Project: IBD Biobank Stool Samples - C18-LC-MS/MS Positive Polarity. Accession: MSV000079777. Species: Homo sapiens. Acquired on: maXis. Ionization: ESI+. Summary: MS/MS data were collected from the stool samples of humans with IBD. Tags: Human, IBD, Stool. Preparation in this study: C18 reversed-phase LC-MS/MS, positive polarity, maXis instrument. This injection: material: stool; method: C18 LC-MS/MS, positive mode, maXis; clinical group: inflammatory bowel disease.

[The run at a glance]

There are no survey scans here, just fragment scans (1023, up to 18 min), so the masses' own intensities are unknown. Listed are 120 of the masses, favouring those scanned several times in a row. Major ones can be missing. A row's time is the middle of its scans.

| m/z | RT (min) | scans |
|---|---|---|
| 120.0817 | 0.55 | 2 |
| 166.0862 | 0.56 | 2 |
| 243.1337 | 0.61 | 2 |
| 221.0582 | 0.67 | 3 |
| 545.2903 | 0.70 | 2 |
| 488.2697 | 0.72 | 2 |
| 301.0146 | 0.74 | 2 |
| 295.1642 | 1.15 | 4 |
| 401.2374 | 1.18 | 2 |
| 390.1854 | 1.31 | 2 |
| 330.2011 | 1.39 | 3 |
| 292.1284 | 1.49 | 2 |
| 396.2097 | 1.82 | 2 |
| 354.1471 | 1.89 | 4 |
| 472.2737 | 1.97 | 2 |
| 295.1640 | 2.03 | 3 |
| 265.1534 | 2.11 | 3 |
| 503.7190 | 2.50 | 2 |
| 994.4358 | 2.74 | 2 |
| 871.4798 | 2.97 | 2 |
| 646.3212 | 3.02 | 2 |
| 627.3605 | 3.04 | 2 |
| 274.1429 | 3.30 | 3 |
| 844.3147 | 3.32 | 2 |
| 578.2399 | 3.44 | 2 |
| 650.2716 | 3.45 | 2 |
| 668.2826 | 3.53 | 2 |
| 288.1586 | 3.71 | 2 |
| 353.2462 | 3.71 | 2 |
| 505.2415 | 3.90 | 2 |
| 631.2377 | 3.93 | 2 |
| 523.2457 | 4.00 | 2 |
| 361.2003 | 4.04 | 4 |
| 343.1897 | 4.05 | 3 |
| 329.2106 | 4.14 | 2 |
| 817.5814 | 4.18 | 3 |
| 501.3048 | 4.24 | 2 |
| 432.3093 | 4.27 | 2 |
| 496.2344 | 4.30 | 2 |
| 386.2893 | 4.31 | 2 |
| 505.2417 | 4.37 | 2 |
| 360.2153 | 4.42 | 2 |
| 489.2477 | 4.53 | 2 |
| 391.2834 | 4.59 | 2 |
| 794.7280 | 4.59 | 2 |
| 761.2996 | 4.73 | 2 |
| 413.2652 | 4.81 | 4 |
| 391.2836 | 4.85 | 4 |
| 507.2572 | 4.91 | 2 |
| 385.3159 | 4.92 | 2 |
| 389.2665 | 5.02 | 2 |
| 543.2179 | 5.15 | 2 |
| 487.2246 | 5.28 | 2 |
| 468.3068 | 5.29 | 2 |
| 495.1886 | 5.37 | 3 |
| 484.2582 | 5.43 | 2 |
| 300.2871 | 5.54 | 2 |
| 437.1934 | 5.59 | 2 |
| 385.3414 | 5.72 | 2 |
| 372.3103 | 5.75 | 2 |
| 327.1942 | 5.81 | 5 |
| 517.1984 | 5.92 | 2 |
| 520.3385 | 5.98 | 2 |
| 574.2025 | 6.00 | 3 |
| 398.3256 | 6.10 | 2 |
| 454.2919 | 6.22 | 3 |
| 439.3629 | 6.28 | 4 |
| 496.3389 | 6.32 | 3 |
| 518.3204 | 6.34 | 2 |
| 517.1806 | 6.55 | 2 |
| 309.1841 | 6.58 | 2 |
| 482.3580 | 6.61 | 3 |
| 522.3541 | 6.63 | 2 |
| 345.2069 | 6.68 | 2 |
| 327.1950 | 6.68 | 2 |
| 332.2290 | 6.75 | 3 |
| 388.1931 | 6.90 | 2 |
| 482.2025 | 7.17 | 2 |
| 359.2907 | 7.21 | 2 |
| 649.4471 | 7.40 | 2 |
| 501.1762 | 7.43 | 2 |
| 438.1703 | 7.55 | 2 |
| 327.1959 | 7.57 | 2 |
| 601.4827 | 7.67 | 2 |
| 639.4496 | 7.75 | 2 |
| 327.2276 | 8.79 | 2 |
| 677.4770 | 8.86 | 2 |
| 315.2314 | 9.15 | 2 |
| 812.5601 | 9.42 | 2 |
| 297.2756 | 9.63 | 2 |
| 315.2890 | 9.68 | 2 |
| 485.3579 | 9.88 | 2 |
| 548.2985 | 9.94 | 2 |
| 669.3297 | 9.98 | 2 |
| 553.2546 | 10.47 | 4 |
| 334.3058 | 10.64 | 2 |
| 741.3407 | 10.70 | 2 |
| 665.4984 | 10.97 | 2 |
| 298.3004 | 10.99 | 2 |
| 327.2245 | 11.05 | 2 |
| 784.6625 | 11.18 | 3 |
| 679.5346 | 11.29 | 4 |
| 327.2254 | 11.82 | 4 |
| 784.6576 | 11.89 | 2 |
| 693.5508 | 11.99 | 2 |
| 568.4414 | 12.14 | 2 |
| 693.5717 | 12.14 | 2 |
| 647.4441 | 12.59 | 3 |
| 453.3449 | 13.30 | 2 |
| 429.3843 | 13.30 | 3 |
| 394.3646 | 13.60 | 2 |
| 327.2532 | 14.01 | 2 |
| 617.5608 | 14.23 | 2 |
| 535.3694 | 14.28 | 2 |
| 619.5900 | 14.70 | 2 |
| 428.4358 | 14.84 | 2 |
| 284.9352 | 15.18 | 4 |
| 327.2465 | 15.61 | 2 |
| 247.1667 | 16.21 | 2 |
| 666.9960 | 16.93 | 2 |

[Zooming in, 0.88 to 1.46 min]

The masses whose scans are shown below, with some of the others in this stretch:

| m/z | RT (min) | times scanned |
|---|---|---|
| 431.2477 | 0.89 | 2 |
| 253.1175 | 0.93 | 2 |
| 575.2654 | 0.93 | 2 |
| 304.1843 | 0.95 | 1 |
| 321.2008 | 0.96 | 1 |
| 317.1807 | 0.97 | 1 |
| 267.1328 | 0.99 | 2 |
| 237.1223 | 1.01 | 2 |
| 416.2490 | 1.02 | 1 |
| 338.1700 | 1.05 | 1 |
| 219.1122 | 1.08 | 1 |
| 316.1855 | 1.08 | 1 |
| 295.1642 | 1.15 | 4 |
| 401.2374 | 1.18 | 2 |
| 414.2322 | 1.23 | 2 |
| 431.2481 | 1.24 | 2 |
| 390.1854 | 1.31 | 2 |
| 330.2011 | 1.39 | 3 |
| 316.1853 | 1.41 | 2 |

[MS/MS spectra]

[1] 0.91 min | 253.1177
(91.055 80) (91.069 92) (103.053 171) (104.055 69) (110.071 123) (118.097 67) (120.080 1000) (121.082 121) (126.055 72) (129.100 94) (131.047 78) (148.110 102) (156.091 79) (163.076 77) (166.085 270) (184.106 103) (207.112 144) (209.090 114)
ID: C12H17N2O4+; most likely C12H16N2O4 as [M+H]+. No structure assigned. Likely class: Carboxylic acids and derivatives.
Peak formulas, by exact mass:
- 103.053 C8H7+
- 120.080 C8H10N+
- 126.055 C6H8NO2+
- 131.047 C9H7O+
- 148.110 C10H14N+
- 163.076 C10H11O2+
- 166.085 C9H12NO2+
- 207.112 C11H15N2O2+
- 209.090 C10H13N2O3+

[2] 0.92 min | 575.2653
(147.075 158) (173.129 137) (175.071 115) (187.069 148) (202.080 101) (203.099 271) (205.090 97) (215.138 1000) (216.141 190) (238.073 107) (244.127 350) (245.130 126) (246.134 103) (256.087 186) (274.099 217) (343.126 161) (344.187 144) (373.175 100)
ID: Small ions: 147.075 C5H11N2O3+.

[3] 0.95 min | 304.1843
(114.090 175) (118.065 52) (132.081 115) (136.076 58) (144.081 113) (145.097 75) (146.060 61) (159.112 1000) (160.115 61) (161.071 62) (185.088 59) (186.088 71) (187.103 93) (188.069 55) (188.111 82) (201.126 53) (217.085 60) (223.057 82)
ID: Small ions: 144.081 C10H10N+, 132.081 C9H10N+, 118.065 C8H8N+.

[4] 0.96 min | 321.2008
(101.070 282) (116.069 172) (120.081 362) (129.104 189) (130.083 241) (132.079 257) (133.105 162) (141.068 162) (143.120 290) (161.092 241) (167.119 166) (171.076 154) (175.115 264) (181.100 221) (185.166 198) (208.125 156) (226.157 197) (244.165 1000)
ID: Small ions: 120.081 C8H10N+, 101.070 C4H9N2O+. Commonly read as 120.081 (phenylalanine immonium), though other structures fit.

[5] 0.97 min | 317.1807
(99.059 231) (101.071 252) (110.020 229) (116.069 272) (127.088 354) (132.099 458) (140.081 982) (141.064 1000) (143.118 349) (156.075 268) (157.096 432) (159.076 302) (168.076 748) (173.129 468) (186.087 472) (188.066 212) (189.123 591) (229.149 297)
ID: Formula candidates: C13H25N4O5+, score 0.66. Top candidate: [M+H]+ of C13H24N4O5. Under C13H25N4O5+: fragments: 189.123 C8H17N2O3+, 188.066 C6H10N3O4+, 173.129 C8H17N2O2+, 168.076 C7H10N3O2+, 159.076 C6H11N2O3+, 157.096 C7H13N2O2+, 156.075 C6H10N3O2+, 143.118 C7H15N2O+, 141.064 C6H9N2O2+, 140.081 C6H10N3O+, 101.071 C4H9N2O+.

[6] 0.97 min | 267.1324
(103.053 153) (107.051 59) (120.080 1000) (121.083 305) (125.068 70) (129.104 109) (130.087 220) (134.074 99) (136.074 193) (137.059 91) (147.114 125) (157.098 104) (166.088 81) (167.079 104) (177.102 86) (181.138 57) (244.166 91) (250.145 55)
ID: C13H19N2O4+; most likely C13H18N2O4 as [M+H]+. No structure assigned. A better scan would help confirm this.
Peak formulas, by exact mass:
- 103.053 C8H7+
- 120.080 C8H10N+
- 136.074 C8H10NO+
- 137.059 C8H9O2+
- 157.098 C7H13N2O2+
- 177.102 C10H13N2O+

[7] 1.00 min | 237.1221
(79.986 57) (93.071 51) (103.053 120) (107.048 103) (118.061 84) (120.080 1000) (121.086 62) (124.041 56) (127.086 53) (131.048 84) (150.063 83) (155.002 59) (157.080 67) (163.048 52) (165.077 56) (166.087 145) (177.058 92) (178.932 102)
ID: C12H17N2O3+; most likely C12H16N2O3 as [M+H]+. No structure assigned.
Structure candidates for C12H16N2O3 [M+H]+, most likely first:
- beta-Ala-Phe, NCCC(=O)NC(Cc1ccccc1)C(=O)O (39%)
- Ala-phe, CC(N)C(=O)NC(Cc1ccccc1)C(=O)O (6%)
- 2-(ethylcarbamoylamino)-3-phenylpropanoic acid, CCNC(=O)NC(Cc1ccccc1)C(=O)O (4%)
- none of these (51%)
Peak formulas, by exact mass:
- 103.053 C8H7+
- 107.048 C7H7O+
- 120.080 C8H10N+
- 127.086 C6H11N2O+
- 131.048 C9H7O+
- 166.087 C9H12NO2+

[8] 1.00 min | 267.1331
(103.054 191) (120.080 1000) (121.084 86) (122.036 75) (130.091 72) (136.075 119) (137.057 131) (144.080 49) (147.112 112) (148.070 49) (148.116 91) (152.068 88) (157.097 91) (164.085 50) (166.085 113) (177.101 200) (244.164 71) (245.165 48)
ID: Best ion formula, uncertain: C13H19N2O4+.
Peak formulas, by exact mass:
- 103.054 C8H7+
- 120.080 C8H10N+
- 136.075 C8H10NO+
- 144.080 C10H10N+
- 147.112 C6H15N2O2+
- 157.097 C7H13N2O2+
- 166.085 C9H12NO2+
- 177.101 C10H13N2O+

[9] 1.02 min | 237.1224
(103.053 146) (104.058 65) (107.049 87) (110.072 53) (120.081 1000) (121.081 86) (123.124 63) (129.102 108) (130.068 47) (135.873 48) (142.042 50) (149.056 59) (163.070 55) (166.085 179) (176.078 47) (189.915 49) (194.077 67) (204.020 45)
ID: C12H17N2O3+; most likely C12H16N2O3 as [M+H]+. No structure assigned. Likely class: Carboxylic acids and derivatives.
Structure candidates for C12H16N2O3 [M+H]+, most likely first:
- beta-Ala-Phe, NCCC(=O)NC(Cc1ccccc1)C(=O)O (33%)
- Ala-phe, CC(N)C(=O)NC(Cc1ccccc1)C(=O)O (8%)
- 2-(ethylcarbamoylamino)-3-phenylpropanoic acid, CCNC(=O)NC(Cc1ccccc1)C(=O)O (3%)
- none of these (56%)
Peak formulas, by exact mass:
- 103.053 C8H7+
- 107.049 C7H7O+
- 120.081 C8H10N+
- 129.102 C6H13N2O+
- 166.085 C9H12NO2+

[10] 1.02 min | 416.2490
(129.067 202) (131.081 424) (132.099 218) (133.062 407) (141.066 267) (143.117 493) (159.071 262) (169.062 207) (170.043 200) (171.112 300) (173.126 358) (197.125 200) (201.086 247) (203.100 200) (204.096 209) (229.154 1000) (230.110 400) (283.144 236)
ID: Unassigned.

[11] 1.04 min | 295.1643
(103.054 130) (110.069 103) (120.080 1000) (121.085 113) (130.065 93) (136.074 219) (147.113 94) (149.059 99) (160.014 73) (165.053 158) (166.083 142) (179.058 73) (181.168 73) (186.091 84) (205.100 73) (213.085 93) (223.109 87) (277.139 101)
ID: Best ion formula, uncertain: C15H23N2O4+.
Peak formulas, by exact mass:
- 103.054 C8H7+
- 120.080 C8H10N+
- 130.065 C9H8N+
- 136.074 C8H10NO+
- 147.113 C6H15N2O2+
- 149.059 C9H9O2+
- 165.053 C9H9O3+
- 181.168 C11H21N2+
- 186.091 C12H12NO+
- 213.085 C9H13N2O4+

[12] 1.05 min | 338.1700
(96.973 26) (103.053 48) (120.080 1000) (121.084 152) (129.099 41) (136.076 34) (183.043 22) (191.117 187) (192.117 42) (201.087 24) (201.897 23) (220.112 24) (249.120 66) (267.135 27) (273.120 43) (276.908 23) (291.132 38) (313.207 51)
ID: Best ion formula, uncertain: C16H24N3O5+.
Structure candidates for C16H23N3O5 [M+H]+, most likely first:
- Phe-Ala-Thr, CC(NC(=O)C(N)Cc1ccccc1)C(=O)NC(C(=O)O)C(C)O (7%)
- Ala-Phe-Thr, CC(N)C(=O)NC(Cc1ccccc1)C(=O)NC(C(=O)O)C(C)O (7%)
- Phe-Thr-Ala, CC(NC(=O)C(NC(=O)C(N)Cc1ccccc1)C(C)O)C(=O)O (4%)
- COC(=O)C(CO)NC(=O)C(C)NC(=O)C(N)Cc1ccccc1 (in silico) (4%)
- none of these (78%)
Peak formulas, by exact mass:
- 103.053 C8H7+
- 120.080 C8H10N+
- 191.117 C11H15N2O+
- 249.120 C13H17N2O3+
- 273.120 C15H17N2O3+

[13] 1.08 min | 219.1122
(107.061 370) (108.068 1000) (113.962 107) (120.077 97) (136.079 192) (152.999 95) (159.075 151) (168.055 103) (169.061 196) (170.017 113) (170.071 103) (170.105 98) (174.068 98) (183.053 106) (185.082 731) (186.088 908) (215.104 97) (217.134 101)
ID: Best ion formula, uncertain: C12H15N2O2+.

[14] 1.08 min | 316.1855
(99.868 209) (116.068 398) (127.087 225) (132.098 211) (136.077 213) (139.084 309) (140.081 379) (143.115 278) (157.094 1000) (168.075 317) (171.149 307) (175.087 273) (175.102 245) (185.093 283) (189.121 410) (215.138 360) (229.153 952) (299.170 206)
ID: Best ion formula, uncertain: C14H26N3O5+. This spectrum alone may not be enough to confirm it.

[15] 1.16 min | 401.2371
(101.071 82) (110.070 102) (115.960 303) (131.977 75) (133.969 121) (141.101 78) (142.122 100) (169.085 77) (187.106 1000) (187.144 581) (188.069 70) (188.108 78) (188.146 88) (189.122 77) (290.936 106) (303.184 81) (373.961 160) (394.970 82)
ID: Small ions: 101.071 C4H9N2O+.

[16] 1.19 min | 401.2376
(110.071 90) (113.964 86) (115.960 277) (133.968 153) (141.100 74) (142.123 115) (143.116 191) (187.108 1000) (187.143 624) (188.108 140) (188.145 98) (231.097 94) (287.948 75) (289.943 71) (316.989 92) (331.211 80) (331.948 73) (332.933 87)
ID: Best ion formula, uncertain: C18H33N4O6+.
Peak formulas, by exact mass:
- 110.071 C5H8N3+
- 142.123 C8H16NO+
- 143.116 C7H15N2O+
- 187.108 C8H15N2O3+
- 187.143 C9H19N2O2+
- 231.097 C9H15N2O5+

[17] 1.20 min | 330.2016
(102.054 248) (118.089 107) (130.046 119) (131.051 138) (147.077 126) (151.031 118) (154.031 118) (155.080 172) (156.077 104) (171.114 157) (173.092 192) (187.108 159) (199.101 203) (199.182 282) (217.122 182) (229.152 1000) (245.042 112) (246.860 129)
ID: Best ion formula, uncertain: C15H28N3O5+.
Structure candidates for C15H27N3O5 [M+H]+, most likely first:
- Leu-Pro-Thr, CC(C)CC(N)C(=O)N1CCCC1C(=O)NC(C(=O)O)C(C)O (14%)
- Thr-Pro-Ile, CCC(C)C(NC(=O)C1CCCN1C(=O)C(N)C(C)O)C(=O)O (8%)
- Thr-Pro-Leu, CC(C)CC(NC(=O)C1CCCN1C(=O)C(N)C(C)O)C(=O)O (8%)
- none of these (70%)
Peak formulas, by exact mass:
- 102.054 C4H8NO2+
- 155.080 C7H11N2O2+
- 173.092 C7H13N2O3+
- 187.108 C8H15N2O3+
- 217.122 C14H17O2+
- 229.152 C11H21N2O3+

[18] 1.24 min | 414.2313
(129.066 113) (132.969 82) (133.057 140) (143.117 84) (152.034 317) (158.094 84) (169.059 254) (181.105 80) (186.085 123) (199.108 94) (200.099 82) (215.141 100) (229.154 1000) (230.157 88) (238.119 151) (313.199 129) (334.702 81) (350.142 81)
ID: Unknown.

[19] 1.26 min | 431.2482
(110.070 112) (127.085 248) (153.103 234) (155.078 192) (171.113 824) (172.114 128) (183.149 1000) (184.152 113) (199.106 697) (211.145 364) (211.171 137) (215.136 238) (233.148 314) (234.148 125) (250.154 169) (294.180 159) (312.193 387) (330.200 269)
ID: Small ions: 153.103 C8H13N2O+.

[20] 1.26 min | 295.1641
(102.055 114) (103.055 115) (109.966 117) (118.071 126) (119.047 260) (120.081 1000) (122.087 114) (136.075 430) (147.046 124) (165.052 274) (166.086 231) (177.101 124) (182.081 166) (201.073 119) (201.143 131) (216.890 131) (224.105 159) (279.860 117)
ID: C15H23N2O4+; most likely C15H22N2O4 as [M+H]+. No structure assigned.
Peak formulas, by exact mass:
- 102.055 C4H8NO2+
- 103.055 C8H7+
- 119.047 C8H7O+
- 120.081 C8H10N+
- 136.075 C8H10NO+
- 166.086 C9H12NO2+
- 177.101 C10H13N2O+
- 182.081 C9H12NO3+
- 224.105 C15H14NO+

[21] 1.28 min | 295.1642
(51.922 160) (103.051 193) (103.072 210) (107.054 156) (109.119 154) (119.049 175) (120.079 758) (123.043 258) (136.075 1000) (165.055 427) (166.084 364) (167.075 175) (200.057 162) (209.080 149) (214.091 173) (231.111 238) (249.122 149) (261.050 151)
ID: Best ion formula, uncertain: C15H23N2O4+.

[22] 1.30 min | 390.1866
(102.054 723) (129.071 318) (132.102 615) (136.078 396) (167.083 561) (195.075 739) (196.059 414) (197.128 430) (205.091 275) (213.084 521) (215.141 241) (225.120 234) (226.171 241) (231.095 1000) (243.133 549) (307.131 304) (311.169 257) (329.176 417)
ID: Small ions: 132.102 C6H14NO2+, 102.054 C4H8NO2+.

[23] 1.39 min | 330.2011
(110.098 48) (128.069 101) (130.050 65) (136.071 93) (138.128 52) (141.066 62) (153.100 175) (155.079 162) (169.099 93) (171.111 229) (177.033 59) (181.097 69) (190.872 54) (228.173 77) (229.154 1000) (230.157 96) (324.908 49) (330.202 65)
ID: C15H28N3O5+; most likely C15H27N3O5 as [M+H]+. No structure assigned.
Structure candidates for C15H27N3O5 [M+H]+, most likely first:
- Thr-Pro-Ile, CCC(C)C(NC(=O)C1CCCN1C(=O)C(N)C(C)O)C(=O)O (39%)
- Thr-Pro-Leu, CC(C)CC(NC(=O)C1CCCN1C(=O)C(N)C(C)O)C(=O)O (17%)
- none of these (44%)
Peak formulas, by exact mass:
- 128.069 C6H10NO2+
- 130.050 C5H8NO3+
- 136.071 C3H10N3O3+
- 141.066 C6H9N2O2+
- 169.099 C13H13+
- 171.111 C8H15N2O2+
- 181.097 C9H13N2O2+
- 229.154 C11H21N2O3+
- 330.202 C15H28N3O5+ precursor

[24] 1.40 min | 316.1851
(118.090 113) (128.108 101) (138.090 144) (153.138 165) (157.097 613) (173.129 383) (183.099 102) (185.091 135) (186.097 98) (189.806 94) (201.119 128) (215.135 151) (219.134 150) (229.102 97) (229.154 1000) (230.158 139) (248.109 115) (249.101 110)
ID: Small ions: 153.138 C9H17N2+.

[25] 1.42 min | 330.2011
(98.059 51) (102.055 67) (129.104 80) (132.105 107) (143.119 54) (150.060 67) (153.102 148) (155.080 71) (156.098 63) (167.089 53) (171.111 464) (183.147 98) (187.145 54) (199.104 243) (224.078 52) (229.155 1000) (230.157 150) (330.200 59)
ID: Best ion formula, uncertain: C15H28N3O5+.
Structure candidates for C15H27N3O5 [M+H]+, most likely first:
- Thr-Pro-Ile, CCC(C)C(NC(=O)C1CCCN1C(=O)C(N)C(C)O)C(=O)O (39%)
- Thr-Pro-Leu, CC(C)CC(NC(=O)C1CCCN1C(=O)C(N)C(C)O)C(=O)O (6%)
- none of these (55%)
Peak formulas, by exact mass:
- 98.059 C5H8NO+
- 102.055 C4H8NO2+
- 153.102 C8H13N2O+
- 155.080 C7H11N2O2+
- 171.111 C8H15N2O2+
- 229.155 C11H21N2O3+
- 330.200 C15H28N3O5+ precursor

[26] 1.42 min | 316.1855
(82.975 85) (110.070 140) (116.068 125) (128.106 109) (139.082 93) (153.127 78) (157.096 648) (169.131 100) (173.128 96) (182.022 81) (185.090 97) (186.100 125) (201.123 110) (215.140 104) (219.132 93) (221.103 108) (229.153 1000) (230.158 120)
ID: Best ion formula, uncertain: C14H26N3O5+.
Structure candidates for C14H25N3O5 [M+H]+, most likely first:
- Ser-Pro-Leu, CC(C)CC(NC(=O)C1CCCN1C(=O)C(N)CO)C(=O)O (21%)
- Ser-Pro-Ile, CCC(C)C(NC(=O)C1CCCN1C(=O)C(N)CO)C(=O)O (7%)
- COC(=O)C(NC(=O)C1CCCN1C(=O)C(N)CO)C(C)C (in silico) (3%)
- none of these (69%)
Peak formulas, by exact mass:
- 110.070 C5H8N3+
- 128.106 C7H14NO+
- 153.127 C10H17O+
- 157.096 C7H13N2O2+
- 173.128 C8H17N2O2+
- 201.123 C9H17N2O3+
- 215.140 C13H17N3+•
- 219.132 C9H19N2O4+
- 221.103 C12H15NO3+•
- 229.153 C11H21N2O3+

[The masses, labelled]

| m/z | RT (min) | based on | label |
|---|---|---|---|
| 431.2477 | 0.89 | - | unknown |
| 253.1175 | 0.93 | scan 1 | probably C12H16N2O4 [M+H]+ |
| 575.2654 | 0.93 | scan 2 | unknown |
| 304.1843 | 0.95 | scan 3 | unknown |
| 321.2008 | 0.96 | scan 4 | unknown |
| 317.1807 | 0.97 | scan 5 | unknown |
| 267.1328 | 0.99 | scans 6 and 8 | probably C13H18N2O4 [M+H]+ |
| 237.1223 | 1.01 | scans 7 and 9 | probably C12H16N2O3 [M+H]+ |
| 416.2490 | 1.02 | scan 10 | unknown |
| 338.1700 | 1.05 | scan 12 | tentatively C16H24N3O5+ |
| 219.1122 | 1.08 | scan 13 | tentatively C12H15N2O2+ |
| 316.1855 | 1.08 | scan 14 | tentatively C14H26N3O5+ |
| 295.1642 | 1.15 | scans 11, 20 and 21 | probably C15H22N2O4 [M+H]+ |
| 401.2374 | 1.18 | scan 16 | tentatively C18H33N4O6+ |
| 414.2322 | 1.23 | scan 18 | unknown |
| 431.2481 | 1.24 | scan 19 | unknown |
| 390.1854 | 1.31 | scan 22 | unknown |
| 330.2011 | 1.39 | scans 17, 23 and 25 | probably C15H27N3O5 [M+H]+ |
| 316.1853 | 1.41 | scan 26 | tentatively C14H26N3O5+ |